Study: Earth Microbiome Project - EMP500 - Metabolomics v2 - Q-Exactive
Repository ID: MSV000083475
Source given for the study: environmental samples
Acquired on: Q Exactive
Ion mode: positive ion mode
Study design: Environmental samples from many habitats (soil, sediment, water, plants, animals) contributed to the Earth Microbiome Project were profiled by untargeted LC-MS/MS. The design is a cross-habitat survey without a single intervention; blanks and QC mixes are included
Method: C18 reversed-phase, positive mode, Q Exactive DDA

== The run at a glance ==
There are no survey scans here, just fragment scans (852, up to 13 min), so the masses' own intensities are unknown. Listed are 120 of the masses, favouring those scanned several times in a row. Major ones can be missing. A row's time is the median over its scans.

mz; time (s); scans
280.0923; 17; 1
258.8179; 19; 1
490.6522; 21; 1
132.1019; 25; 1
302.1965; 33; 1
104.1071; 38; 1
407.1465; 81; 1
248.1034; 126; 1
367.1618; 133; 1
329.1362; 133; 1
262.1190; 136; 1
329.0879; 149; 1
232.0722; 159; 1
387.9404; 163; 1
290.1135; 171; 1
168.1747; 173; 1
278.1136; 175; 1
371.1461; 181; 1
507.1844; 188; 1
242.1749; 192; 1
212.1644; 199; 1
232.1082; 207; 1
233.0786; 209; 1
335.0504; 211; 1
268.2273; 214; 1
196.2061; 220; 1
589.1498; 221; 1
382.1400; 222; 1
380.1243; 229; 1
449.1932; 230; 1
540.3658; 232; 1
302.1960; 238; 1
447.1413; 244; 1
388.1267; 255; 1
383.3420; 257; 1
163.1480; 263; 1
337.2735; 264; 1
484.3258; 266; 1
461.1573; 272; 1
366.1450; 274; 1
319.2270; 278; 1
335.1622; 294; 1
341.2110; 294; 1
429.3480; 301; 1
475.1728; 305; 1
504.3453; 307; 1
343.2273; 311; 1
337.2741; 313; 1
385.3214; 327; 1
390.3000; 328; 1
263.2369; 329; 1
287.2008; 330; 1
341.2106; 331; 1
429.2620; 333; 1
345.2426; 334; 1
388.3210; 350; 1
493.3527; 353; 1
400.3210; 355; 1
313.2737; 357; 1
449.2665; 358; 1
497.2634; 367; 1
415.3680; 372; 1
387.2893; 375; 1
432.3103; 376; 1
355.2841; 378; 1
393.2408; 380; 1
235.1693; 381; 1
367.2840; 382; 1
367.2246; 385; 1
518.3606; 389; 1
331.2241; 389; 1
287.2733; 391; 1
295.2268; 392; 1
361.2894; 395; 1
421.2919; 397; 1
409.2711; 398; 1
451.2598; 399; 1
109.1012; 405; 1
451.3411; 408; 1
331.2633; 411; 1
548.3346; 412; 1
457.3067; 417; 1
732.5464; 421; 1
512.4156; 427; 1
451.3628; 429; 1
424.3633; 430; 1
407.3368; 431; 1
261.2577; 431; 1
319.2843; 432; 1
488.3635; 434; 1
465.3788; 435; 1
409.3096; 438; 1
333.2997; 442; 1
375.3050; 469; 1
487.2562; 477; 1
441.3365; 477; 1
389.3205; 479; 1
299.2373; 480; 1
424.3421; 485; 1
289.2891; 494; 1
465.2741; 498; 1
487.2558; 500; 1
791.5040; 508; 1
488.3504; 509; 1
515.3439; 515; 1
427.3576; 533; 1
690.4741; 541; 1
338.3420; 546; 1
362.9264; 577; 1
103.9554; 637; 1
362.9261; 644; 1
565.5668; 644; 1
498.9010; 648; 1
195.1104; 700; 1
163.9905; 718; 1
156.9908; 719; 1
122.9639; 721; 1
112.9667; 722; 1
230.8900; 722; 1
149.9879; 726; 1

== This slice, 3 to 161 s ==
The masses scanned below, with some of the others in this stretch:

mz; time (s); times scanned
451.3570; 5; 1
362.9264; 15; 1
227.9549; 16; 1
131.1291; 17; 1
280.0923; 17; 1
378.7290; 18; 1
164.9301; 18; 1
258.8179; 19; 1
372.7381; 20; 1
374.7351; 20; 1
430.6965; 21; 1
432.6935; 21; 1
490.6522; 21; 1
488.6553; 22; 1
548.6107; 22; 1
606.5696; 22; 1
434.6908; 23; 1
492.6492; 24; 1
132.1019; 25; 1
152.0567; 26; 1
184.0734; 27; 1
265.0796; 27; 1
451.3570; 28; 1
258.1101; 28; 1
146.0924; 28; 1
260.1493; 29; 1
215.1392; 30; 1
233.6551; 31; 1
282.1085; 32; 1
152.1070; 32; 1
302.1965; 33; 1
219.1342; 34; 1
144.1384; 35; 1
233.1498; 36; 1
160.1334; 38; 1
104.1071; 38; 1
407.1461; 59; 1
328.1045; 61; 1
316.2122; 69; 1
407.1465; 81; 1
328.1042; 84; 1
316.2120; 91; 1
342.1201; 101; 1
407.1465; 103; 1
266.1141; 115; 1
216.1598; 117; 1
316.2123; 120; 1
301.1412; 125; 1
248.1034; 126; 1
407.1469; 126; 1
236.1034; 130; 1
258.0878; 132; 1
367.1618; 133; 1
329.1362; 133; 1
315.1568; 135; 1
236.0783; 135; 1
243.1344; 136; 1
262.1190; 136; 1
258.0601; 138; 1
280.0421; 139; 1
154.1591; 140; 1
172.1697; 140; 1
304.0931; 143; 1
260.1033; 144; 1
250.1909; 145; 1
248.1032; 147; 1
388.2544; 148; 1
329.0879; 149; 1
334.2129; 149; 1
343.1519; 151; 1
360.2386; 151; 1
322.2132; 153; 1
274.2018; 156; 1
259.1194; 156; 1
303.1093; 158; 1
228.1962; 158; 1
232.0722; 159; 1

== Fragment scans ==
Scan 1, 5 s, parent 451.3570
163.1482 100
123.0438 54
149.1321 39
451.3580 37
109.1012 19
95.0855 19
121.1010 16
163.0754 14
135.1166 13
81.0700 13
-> Ion formula C31H47O2+; adduct and structure open.
Peak assignments:
- 451.3580 C31H47O2+ precursor
- 163.1482 C12H19+
- 163.0754 C10H11O2+
- 149.1321 C11H17+
- 135.1166 C10H15+
- 123.0438 C7H7O2+
- 109.1012 C8H13+
- 95.0855 C7H11+
- 81.0700 C6H9+
Structure candidates, most likely first:
- 0.05 CC(C)=CCCC(C)=CCCC(C)=CCCC(C)=CCCC(C)(O)CCc1cccc(O)c1O as [M+H-H2O]+
- 0.05 coscinoquinol, (rel)-, CC(=CCc1cc(O)ccc1O)CCCC(C)=CCC1C(C)=CCC2C(C)(C)CCCC12C as [M+H]+
- 0.05 CC(=CCc1cc(O)ccc1O)CCCC(C)C(O)CC1C(C)=CCC2C(C)(C)CCCC12C as [M+H-H2O]+
- 0.04 CC(C)=CCCC(C)=CCCC(C)=CCCC(C)=CCCC1(C)CCc2cc(O)ccc2O1 as [M+H]+
- 0.81 not listed

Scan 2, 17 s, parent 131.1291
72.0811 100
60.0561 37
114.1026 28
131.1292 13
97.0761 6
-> [M+H]+ of C5H14N4: Agmatine, N=C(N)NCCCCN.
Peak assignments:
- 131.1292 C5H15N4+ precursor
- 114.1026 C5H12N3+ (loss of NH3)
- 72.0811 C4H10N+ from *CCCCN
Structure candidates for C5H14N4 [M+H]+, most likely first:
- 0.95 Agmatine, N=C(N)NCCCCN
- 0.05 not listed

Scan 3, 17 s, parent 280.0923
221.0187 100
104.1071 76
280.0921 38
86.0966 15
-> [M+Na]+ of C8H20NO6P: Glycero-3-phosphocholine, C[N+](C)(C)CCOP(=O)([O-])OCC(O)CO.
Peak assignments:
- 280.0921 C8H20NNaO6P+ precursor
- 221.0187 C5H11NaO6P+ from *CCOP(=O)([O-])OCC(O)CO
- 104.1071 C5H14NO+ choline
- 86.0966 C5H12N+
Structure candidates for C8H20NO6P [M+Na]+, most likely first:
- 0.98 Glycero-3-phosphocholine, C[N+](C)(C)CCOP(=O)([O-])OCC(O)CO
- 0.02 not listed

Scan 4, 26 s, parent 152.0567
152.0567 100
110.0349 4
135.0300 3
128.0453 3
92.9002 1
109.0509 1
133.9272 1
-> Ion formula C5H6N5O+; adduct and structure open.
Peak assignments:
- 152.0567 C5H6N5O+ precursor
- 135.0300 C5H3N4O+ (loss of NH3)
- 110.0349 C4H4N3O+ (loss of CH2N2)
- 109.0509 C4H5N4+ (loss of HNCO)

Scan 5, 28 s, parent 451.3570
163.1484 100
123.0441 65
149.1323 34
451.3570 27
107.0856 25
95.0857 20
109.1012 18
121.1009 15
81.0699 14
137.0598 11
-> Ion formula C31H47O2+; adduct and structure open.
Peak assignments:
- 451.3570 C31H47O2+ precursor
- 163.1484 C12H19+
- 149.1323 C11H17+
- 137.0598 C8H9O2+
- 123.0441 C7H7O2+
- 109.1012 C8H13+
- 107.0856 C8H11+
- 95.0857 C7H11+
- 81.0699 C6H9+
Structure candidates, most likely first:
- 0.05 CC(C)=CCCC(C)=CCCC(C)=CCCC(C)=CCCC(C)(O)CCc1cccc(O)c1O as [M+H-H2O]+
- 0.05 coscinoquinol, (rel)-, CC(=CCc1cc(O)ccc1O)CCCC(C)=CCC1C(C)=CCC2C(C)(C)CCCC12C as [M+H]+
- 0.05 CC(=CCc1cc(O)ccc1O)CCCC(C)C(O)CC1C(C)=CCC2C(C)(C)CCCC12C as [M+H-H2O]+
- 0.04 CC(C)=CCCC(C)=CCCC(C)=CCCC(C)=CCCC1(C)CCc2cc(O)ccc2O1 as [M+H]+
- 0.81 not listed

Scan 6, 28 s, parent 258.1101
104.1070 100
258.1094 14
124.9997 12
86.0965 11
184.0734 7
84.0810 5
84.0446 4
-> [M+H]+ of Glycero-3-phosphocholine (C8H20NO6P); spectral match. C[N+](C)(C)CCOP(=O)([O-])OCC(O)CO Isomers are not excluded.
Peak assignments:
- 258.1094 C8H21NO6P+ precursor
- 184.0734 C5H15NO4P+ (loss of C3H6O2)
- 124.9997 C2H6O4P+
- 104.1070 C5H14NO+
- 86.0965 C5H12N+

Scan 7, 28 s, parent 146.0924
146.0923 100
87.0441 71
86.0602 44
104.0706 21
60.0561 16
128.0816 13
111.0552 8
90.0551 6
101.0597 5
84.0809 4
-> Putatively 4-guanidinobutanoic acid (C5H11N3O2, [M+H]+): NC(N)=NCCCC(=O)O Stereochemistry is not determined.
Peak assignments:
- 146.0923 C5H12N3O2+ precursor
- 128.0816 C5H10N3O+ (loss of H2O)
- 111.0552 C5H7N2O+ (loss of H2O + NH3)
- 104.0706 C4H10NO2+ (loss of CH2N2)
- 87.0441 C4H7O2+ from *CCCC(=O)O
- 86.0602 C4H8NO+ (loss of CH4N2O)

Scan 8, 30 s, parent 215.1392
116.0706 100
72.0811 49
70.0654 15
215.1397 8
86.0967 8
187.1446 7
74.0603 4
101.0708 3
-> Putatively Valylproline (C10H18N2O3, [M+H]+): CC(C)C(N)C(=O)N1CCCC1C(=O)O.
Peak assignments:
- 215.1397 C10H19N2O3+ precursor
- 116.0706 C5H10NO2+ from *N1CCCC1C(=O)O
- 86.0967 C5H12N+
- 74.0603 C3H8NO+
- 72.0811 C4H10N+ valine immonium
- 70.0654 C4H8N+ pyrrolinium (proline/pyrrolidine immonium)

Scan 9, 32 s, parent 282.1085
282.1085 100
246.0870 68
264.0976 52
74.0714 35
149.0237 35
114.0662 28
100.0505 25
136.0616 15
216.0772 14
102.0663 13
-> Ion C12H16N3O5+, likely [M+H]+ of C12H15N3O5; structure open.
Peak assignments:
- 282.1085 C12H16N3O5+ precursor
- 264.0976 C12H14N3O4+ (loss of H2O)
- 246.0870 C12H12N3O3+ (loss of 2 H2O)
- 216.0772 C11H10N3O2+
- 149.0237 C8H5O3+
- 114.0662 C4H8N3O+
- 102.0663 C3H8N3O+
- 100.0505 C3H6N3O+

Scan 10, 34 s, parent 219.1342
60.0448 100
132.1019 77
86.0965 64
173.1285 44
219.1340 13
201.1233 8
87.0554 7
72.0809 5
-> C9H18N2O4, seen as [M+H]+. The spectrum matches Serylleucine, CC(C)CC(NC(=O)C(N)CO)C(=O)O (MSI level 2). Isomers are not excluded.
Peak assignments:
- 219.1340 C9H19N2O4+ precursor
- 201.1233 C9H17N2O3+ (loss of H2O)
- 173.1285 C8H17N2O2+ (loss of CH2O2)
- 132.1019 C6H14NO2+ (loss of C3H5NO2)
- 87.0554 C3H7N2O+
- 86.0965 C5H12N+
- 72.0809 C4H10N+
- 60.0448 C2H6NO+

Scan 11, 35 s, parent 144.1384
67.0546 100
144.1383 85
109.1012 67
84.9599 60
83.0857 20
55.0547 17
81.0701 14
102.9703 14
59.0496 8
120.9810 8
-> Ion formula C8H18NO+; adduct and structure open.
Peak assignments:
- 144.1383 C8H18NO+ precursor
- 109.1012 C8H13+ (loss of H2O + NH3)
- 83.0857 C6H11+ (loss of C2H7NO)
- 81.0701 C6H9+
- 67.0546 C5H7+
- 59.0496 C3H7O+ (loss of C5H11N)
- 55.0547 C4H7+ (loss of C4H11NO)

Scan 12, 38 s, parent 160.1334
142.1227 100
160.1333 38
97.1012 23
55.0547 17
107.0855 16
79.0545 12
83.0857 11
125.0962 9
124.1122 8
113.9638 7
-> Ion formula C8H18NO2+; adduct and structure open.
Peak assignments:
- 160.1333 C8H18NO2+ precursor
- 142.1227 C8H16NO+ (loss of H2O)
- 125.0962 C8H13O+ (loss of H2O + NH3)
- 124.1122 C8H14N+ (loss of 2 H2O)
- 107.0855 C8H11+ (loss of 2 H2O + NH3)
- 97.1012 C7H13+ (loss of CH5NO2)
- 83.0857 C6H11+ (loss of C2H7NO2)
- 79.0545 C6H7+
- 55.0547 C4H7+

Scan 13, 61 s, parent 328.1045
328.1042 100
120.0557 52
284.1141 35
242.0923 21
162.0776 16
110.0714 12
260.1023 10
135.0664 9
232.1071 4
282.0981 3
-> Ion C15H14N5O4+, likely [M+H]+ of C15H13N5O4; structure open.
Peak assignments:
- 328.1042 C15H14N5O4+ precursor
- 284.1141 C14H14N5O2+ (loss of CO2)
- 282.0981 C14H12N5O2+ (loss of CH2O2)
- 260.1023 C13H14N3O3+ (loss of C2N2O)
- 242.0923 C13H12N3O2+ (loss of C2H2N2O2)
- 162.0776 C7H8N5+
- 135.0664 C6H7N4+
- 120.0557 C6H6N3+
- 110.0714 C5H8N3+

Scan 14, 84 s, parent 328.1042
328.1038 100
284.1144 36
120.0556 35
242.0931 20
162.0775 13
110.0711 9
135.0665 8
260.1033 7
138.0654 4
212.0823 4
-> Ion C15H14N5O4+, likely [M+H]+ of C15H13N5O4; structure open.
Peak assignments:
- 328.1038 C15H14N5O4+ precursor
- 284.1144 C14H14N5O2+ (loss of CO2)
- 260.1033 C13H14N3O3+ (loss of C2N2O)
- 242.0931 C13H12N3O2+ (loss of C2H2N2O2)
- 212.0823 C12H10N3O+
- 162.0775 C7H8N5+
- 138.0654 C6H8N3O+
- 135.0665 C6H7N4+
- 120.0556 C6H6N3+
- 110.0711 C5H8N3+

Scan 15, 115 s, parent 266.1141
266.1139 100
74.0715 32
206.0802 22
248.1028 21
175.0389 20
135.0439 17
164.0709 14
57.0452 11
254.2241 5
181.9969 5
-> Ion C12H16N3O4+, likely [M+H]+ of C12H15N3O4; structure open.
Peak assignments:
- 266.1139 C12H16N3O4+ precursor
- 248.1028 C12H14N3O3+ (loss of H2O)
- 175.0389 C10H7O3+ (loss of C2H9N3O)
- 164.0709 C9H10NO2+
- 135.0439 C8H7O2+
- 57.0452 C2H5N2+

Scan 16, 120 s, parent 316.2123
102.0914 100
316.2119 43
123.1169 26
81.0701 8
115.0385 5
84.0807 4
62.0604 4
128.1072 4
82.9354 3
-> Ion C16H30NO5+, likely [M+H]+ of C16H29NO5; structure open.
Peak assignments:
- 316.2119 C16H30NO5+ precursor
- 123.1169 C9H15+
- 115.0385 C5H7O3+
- 102.0914 C5H12NO+
- 84.0807 C5H10N+
- 81.0701 C6H9+
- 62.0604 C2H8NO+
Structure candidates for C16H29NO5 [M+H]+, most likely first:
- 0.11 COC(=O)CCC(=O)OCCN1C(C)(C)CC(O)CC1(C)C
- 0.03 CC1(C)CC(OC(=O)CCCC(=O)O)CC(C)(C)N1CCO (in silico)
- 0.03 COC(=O)CCC(=O)OC1CC(C)(C)N(CCO)C(C)(C)C1 (in silico)
- 0.83 not listed

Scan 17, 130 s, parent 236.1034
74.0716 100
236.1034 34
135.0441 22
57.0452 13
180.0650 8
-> C11H14N3O3+ fits the precursor's mass; [M+H]+ of C11H13N3O3. Structure not assigned.
Peak assignments:
- 236.1034 C11H14N3O3+ precursor
- 180.0650 C9H10NO3+ (loss of C2H4N2)
- 135.0441 C8H7O2+
- 57.0452 C2H5N2+

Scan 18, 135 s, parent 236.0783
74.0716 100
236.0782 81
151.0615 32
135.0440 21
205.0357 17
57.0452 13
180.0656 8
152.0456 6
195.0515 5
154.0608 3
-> Ion formula C9H10N5O3+; adduct and structure open. A better scan would help confirm this.

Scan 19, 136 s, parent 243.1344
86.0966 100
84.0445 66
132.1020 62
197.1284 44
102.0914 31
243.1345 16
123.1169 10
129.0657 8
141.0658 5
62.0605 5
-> Ion formula C11H19N2O4+; adduct and structure open. Class: Carboxylic acids and derivatives.
Peak assignments:
- 243.1345 C11H19N2O4+ precursor
- 197.1284 C10H17N2O2+ (loss of CH2O2)
- 141.0658 C6H9N2O2+
- 132.1020 C6H14NO2+
- 129.0657 C5H9N2O2+
- 123.1169 C9H15+
- 102.0914 C5H12NO+
- 86.0966 C5H12N+
- 84.0445 C4H6NO+
- 62.0605 C2H8NO+
Structure candidates, most likely first:
- 0.22 Pyroglutamylleucine, CC(C)CC(NC(=O)C1CCC(=O)N1)C(=O)O as [M+H]+
- 0.11 CC(C)CC1NC(=O)C(CCC(=O)O)NC1=O as [M+H]+
- 0.06 Glu-Leu, CC(C)CC(NC(=O)C(N)CCC(=O)O)C(=O)O as [M+H-H2O]+
- 0.04 PyroglutamylIsoleucine, CCC(C)C(NC(=O)C1CCC(=O)N1)C(=O)O as [M+H]+
- 0.57 not listed

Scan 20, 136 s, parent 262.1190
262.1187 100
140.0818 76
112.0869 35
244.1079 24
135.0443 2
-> Ion formula C13H16N3O3+; adduct and structure open.
Peak assignments:
- 262.1187 C13H16N3O3+ precursor
- 244.1079 C13H14N3O2+ (loss of H2O)
- 140.0818 C6H10N3O+
- 112.0869 C5H10N3+

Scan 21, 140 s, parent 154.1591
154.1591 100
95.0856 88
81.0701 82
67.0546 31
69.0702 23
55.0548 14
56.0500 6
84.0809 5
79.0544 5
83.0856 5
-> Ion formula C10H20N+; adduct and structure open.
Peak assignments:
- 154.1591 C10H20N+ precursor
- 95.0856 C7H11+ (loss of C3H9N)
- 84.0809 C5H10N+ (loss of C5H10)
- 83.0856 C6H11+ (loss of C4H9N)
- 81.0701 C6H9+ (loss of C4H11N)
- 79.0544 C6H7+
- 69.0702 C5H9+ (loss of C5H11N)
- 67.0546 C5H7+ (loss of C5H13N)
- 56.0500 C3H6N+ (loss of C7H14)
- 55.0548 C4H7+ (loss of C6H13N)

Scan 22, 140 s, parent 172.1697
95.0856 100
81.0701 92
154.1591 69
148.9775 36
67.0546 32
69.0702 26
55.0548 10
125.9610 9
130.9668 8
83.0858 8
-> Ion C10H22NO+, likely [M+H]+ of C10H21NO; structure open.
Peak assignments:
- 154.1591 C10H20N+ (loss of H2O)
- 95.0856 C7H11+
- 83.0858 C6H11+ (loss of C4H11NO)
- 81.0701 C6H9+
- 69.0702 C5H9+
- 67.0546 C5H7+
- 55.0548 C4H7+

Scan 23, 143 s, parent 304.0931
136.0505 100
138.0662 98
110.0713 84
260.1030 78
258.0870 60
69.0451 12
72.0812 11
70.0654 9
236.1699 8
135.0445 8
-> Ion C14H14N3O5+, likely [M+H]+ of C14H13N3O5; structure open.
Peak assignments:
- 260.1030 C13H14N3O3+ (loss of CO2)
- 258.0870 C13H12N3O3+ (loss of CH2O2)
- 138.0662 C6H8N3O+
- 136.0505 C6H6N3O+
- 135.0445 C8H7O2+
- 110.0713 C5H8N3+
- 70.0654 C4H8N+
- 69.0451 C3H5N2+

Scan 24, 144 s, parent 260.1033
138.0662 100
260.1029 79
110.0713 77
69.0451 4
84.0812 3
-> Tentative composition C13H14N3O3+.
Peak assignments:
- 260.1029 C13H14N3O3+ precursor
- 138.0662 C6H8N3O+
- 110.0713 C5H8N3+
- 69.0451 C3H5N2+

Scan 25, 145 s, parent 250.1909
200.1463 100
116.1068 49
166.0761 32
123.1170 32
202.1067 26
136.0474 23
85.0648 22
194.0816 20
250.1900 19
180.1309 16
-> Low-mass fragments fit 123.1170 C9H15+, 116.1068 C6H14NO+, 85.0648 C5H9O+.

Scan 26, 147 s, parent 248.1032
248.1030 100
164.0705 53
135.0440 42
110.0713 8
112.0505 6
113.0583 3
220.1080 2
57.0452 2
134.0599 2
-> Ion C12H14N3O3+, likely [M+H]+ of C12H13N3O3; structure open.
Peak assignments:
- 248.1030 C12H14N3O3+ precursor
- 220.1080 C11H14N3O2+ (loss of CO)
- 164.0705 C9H10NO2+ (loss of C3H4N2O)
- 135.0440 C8H7O2+
- 112.0505 C4H6N3O+
- 110.0713 C5H8N3+
Structure candidates for C12H13N3O3 [M+H]+, most likely first:
- 0.16 CN=C1NC(=O)C(Cc2ccc3c(c2)OCO3)N1 (in silico)
- 0.05 CN1C(=N)NC(=O)C1Cc1ccc2c(c1)OCO2 (in silico)
- 0.04 CN=C1NC(=O)C(C)(c2ccc3c(c2)OCO3)N1
- 0.75 not listed

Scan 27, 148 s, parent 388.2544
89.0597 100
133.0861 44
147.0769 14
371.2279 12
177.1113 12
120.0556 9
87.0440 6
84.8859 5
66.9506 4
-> Likely Octaethylene glycol, OCCOCCOCCOCCOCCOCCOCCOCCO (C16H34O9, [M+NH4]+).
Peak assignments:
- 371.2279 C16H35O9+ (loss of NH3)
- 177.1113 C8H17O4+ from *CCOCCOCCOCCO
- 133.0861 C6H13O3+ from *CCOCCOCCO
- 89.0597 C4H9O2+ from *CCOCCO
- 87.0440 C4H7O2+
Structure candidates for C16H34O9 [M+NH4]+, most likely first:
- 0.89 Octaethylene glycol, OCCOCCOCCOCCOCCOCCOCCOCCO
- 0.11 not listed

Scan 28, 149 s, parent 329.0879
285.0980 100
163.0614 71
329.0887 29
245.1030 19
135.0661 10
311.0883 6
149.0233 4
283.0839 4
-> Tentative composition C15H13N4O5+.
Peak assignments:
- 329.0887 C15H13N4O5+ precursor
- 285.0980 C14H13N4O3+ (loss of CO2)
- 245.1030 C12H13N4O2+ (loss of C3O3)
- 163.0614 C7H7N4O+
- 149.0233 C8H5O3+

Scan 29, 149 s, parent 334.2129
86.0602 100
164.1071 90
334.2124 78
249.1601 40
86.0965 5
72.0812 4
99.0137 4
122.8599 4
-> Ion C18H28N3O3+, likely [M+H]+ of C18H27N3O3; structure open.
Peak assignments:
- 334.2124 C18H28N3O3+ precursor
- 249.1601 C14H21N2O2+ (loss of C4H7NO)
- 164.1071 C10H14NO+
- 86.0965 C5H12N+
- 86.0602 C4H8NO+
- 72.0812 C4H10N+

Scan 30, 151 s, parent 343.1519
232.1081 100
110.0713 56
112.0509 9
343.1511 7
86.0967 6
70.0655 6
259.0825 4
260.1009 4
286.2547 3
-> Formula candidates: C16H19N6O3+ 0.13. Low-mass fragments fit 112.0509 C4H6N3O+, 110.0713 C5H8N3+, 86.0967 C5H12N+, 70.0655 C4H8N+. Often a marker: 110.0713 (histidine immonium); isomers are possible.

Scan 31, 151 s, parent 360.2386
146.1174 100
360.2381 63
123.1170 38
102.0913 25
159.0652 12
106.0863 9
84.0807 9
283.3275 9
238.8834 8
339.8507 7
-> Ion C18H34NO6+, likely [M+H]+ of C18H33NO6; structure open.
Peak assignments:
- 360.2381 C18H34NO6+ precursor
- 159.0652 C7H11O4+
- 146.1174 C7H16NO2+
- 123.1170 C9H15+
- 106.0863 C4H12NO2+
- 102.0913 C5H12NO+
- 84.0807 C5H10N+
Structure candidates for C18H33NO6 [M+H]+, most likely first:
- 0.04 COC(=O)CCC(=O)OC1CC(C)(C)N(OCC(C)(C)O)C(C)(C)C1
- 0.03 CC(C)(O)CON1C(C)(C)CC(OC(=O)CCCC(=O)O)CC1(C)C
- 0.03 CC1(C)CC(O)CC(C)(C)N1CCOCCOC(=O)CCCC(=O)O (in silico)
- 0.90 not listed

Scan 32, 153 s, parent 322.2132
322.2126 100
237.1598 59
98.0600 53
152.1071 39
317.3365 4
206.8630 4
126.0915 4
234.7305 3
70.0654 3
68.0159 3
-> Ion C17H28N3O3+, likely [M+H]+ of C17H27N3O3; structure open.
Peak assignments:
- 322.2126 C17H28N3O3+ precursor
- 237.1598 C13H21N2O2+ (loss of C4H7NO)
- 152.1071 C9H14NO+
- 126.0915 C7H12NO+
- 98.0600 C5H8NO+
- 70.0654 C4H8N+

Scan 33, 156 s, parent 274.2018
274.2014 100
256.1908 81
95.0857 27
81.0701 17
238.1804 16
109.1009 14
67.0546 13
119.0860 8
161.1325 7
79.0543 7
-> Ion C14H28NO4+, likely [M+H]+ of C14H27NO4; structure open.
Peak assignments:
- 274.2014 C14H28NO4+ precursor
- 256.1908 C14H26NO3+ (loss of H2O)
- 238.1804 C14H24NO2+ (loss of 2 H2O)
- 161.1325 C12H17+
- 119.0860 C9H11+
- 109.1009 C8H13+
- 95.0857 C7H11+
- 81.0701 C6H9+
- 79.0543 C6H7+
- 67.0546 C5H7+

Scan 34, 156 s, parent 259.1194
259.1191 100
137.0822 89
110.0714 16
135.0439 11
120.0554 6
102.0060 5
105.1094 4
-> Formula candidates: C13H15N4O2+ 0.08. Low-mass fragments fit 137.0822 C6H9N4+, 120.0554 C6H6N3+, 110.0714 C5H8N3+. Often a marker: 110.0714 (histidine immonium); isomers are possible.

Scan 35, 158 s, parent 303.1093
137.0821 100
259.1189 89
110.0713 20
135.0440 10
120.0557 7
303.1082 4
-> Formula candidates: C14H15N4O4+ 0.43. Mass differences fit CO2 to 259.1189. Low-mass fragments fit 137.0821 C6H9N4+, 120.0557 C6H6N3+, 110.0713 C5H8N3+. Often a marker: 110.0713 (histidine immonium); isomers are possible.

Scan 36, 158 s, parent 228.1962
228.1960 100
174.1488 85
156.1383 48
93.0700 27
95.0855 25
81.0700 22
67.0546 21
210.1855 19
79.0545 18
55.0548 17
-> Ion formula C13H26NO2+; adduct and structure open.
Peak assignments:
- 228.1960 C13H26NO2+ precursor
- 210.1855 C13H24NO+ (loss of H2O)
- 174.1488 C9H20NO2+ (loss of C4H6)
- 156.1383 C9H18NO+ (loss of C4H8O)
- 95.0855 C7H11+
- 93.0700 C7H9+
- 81.0700 C6H9+
- 79.0545 C6H7+
- 67.0546 C5H7+
- 55.0548 C4H7+

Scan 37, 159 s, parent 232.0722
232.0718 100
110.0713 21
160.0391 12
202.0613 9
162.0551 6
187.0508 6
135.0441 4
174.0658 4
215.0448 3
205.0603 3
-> Formula candidates: C11H10N3O3+ 0.89. The first would be C11H9N3O3 as [M+H]+. Under C11H10N3O3+: assigned ions: 215.0448 C11H7N2O3+, 205.0603 C10H9N2O3+, 202.0613 C10H8N3O2+, 187.0508 C10H7N2O2+, 174.0658 C9H8N3O+, 162.0551 C9H8NO2+, 160.0391 C9H6NO2+, 135.0441 C8H7O2+. Mass differences fit NH3 to 215.0448, HCN to 205.0603, CH2O to 202.0613, CH3NO to 187.0508.

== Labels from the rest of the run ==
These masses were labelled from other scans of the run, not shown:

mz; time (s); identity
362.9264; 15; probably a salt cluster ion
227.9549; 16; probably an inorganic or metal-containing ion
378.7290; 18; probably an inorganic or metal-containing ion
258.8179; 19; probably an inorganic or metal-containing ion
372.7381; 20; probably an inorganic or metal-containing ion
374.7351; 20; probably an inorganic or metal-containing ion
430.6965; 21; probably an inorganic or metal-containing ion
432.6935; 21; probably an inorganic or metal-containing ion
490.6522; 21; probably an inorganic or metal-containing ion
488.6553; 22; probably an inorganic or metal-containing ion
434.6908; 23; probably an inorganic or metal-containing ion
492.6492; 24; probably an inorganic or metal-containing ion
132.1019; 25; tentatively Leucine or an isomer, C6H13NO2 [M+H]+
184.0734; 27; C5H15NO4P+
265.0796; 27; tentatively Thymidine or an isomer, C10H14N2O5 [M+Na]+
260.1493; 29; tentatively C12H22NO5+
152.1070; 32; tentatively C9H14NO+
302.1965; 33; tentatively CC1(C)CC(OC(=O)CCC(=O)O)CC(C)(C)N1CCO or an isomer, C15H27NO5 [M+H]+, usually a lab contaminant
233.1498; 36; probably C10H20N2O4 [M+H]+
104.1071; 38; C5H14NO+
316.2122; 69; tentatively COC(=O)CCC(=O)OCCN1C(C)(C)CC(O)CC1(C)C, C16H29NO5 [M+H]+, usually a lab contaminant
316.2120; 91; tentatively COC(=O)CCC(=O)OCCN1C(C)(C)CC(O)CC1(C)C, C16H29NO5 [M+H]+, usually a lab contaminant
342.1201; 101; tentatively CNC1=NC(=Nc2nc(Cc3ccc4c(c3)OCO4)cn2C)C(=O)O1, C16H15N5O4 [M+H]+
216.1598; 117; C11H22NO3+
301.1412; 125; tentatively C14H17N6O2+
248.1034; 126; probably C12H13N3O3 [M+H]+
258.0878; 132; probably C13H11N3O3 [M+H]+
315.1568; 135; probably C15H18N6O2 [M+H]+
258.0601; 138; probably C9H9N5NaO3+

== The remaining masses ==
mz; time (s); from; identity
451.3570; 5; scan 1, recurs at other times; C31H47O2+ (perhaps background, or a peak's tail)
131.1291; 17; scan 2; Agmatine, C5H14N4 [M+H]+
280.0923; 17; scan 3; Glycero-3-phosphocholine, C8H20NO6P [M+Na]+
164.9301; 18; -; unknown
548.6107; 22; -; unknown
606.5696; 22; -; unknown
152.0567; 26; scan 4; C5H6N5O+
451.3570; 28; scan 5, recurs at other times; C31H47O2+ (perhaps background, or a peak's tail)
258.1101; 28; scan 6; putatively Glycero-3-phosphocholine, C8H20NO6P [M+H]+
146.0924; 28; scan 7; putatively 4-guanidinobutanoic acid, C5H11N3O2 [M+H]+
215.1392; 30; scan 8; putatively Valylproline, C10H18N2O3 [M+H]+
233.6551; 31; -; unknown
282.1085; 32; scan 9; probably C12H15N3O5 [M+H]+
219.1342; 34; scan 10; putatively Serylleucine or an isomer, C9H18N2O4 [M+H]+
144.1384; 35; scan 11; C8H18NO+
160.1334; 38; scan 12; C8H18NO2+
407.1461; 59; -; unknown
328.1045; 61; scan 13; probably C15H13N5O4 [M+H]+
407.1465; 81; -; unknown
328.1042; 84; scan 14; probably C15H13N5O4 [M+H]+
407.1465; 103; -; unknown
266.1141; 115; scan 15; probably C12H15N3O4 [M+H]+
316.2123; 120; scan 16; probably C16H29NO5 [M+H]+
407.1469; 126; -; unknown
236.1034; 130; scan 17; probably C11H13N3O3 [M+H]+
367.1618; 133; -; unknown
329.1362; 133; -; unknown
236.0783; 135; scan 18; probably C9H10N5O3+
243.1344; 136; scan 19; C11H19N2O4+
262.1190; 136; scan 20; C13H16N3O3+
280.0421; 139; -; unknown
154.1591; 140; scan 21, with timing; probably [M+H-H2O]+ of the molecule that gives 172.1697 (C10H21NO)
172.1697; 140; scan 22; probably C10H21NO [M+H]+
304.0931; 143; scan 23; probably C14H13N3O5 [M+H]+
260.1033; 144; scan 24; tentatively C13H14N3O3+
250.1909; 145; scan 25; unknown
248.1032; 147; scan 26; probably C12H13N3O3 [M+H]+
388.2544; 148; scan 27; likely Octaethylene glycol, C16H34O9 [M+NH4]+, usually a lab contaminant
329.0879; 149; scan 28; tentatively C15H13N4O5+
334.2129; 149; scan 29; probably C18H27N3O3 [M+H]+
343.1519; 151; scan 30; unknown
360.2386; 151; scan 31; probably C18H33NO6 [M+H]+
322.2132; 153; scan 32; probably C17H27N3O3 [M+H]+
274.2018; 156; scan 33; probably C14H27NO4 [M+H]+
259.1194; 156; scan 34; unknown
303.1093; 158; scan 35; unknown
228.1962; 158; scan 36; C13H26NO2+
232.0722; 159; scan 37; unknown

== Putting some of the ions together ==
- At 140 s, 2 masses probably come from one molecule, C10H21NO: 172.1697 [M+H]+ and 154.1591 [M+H-H2O]+.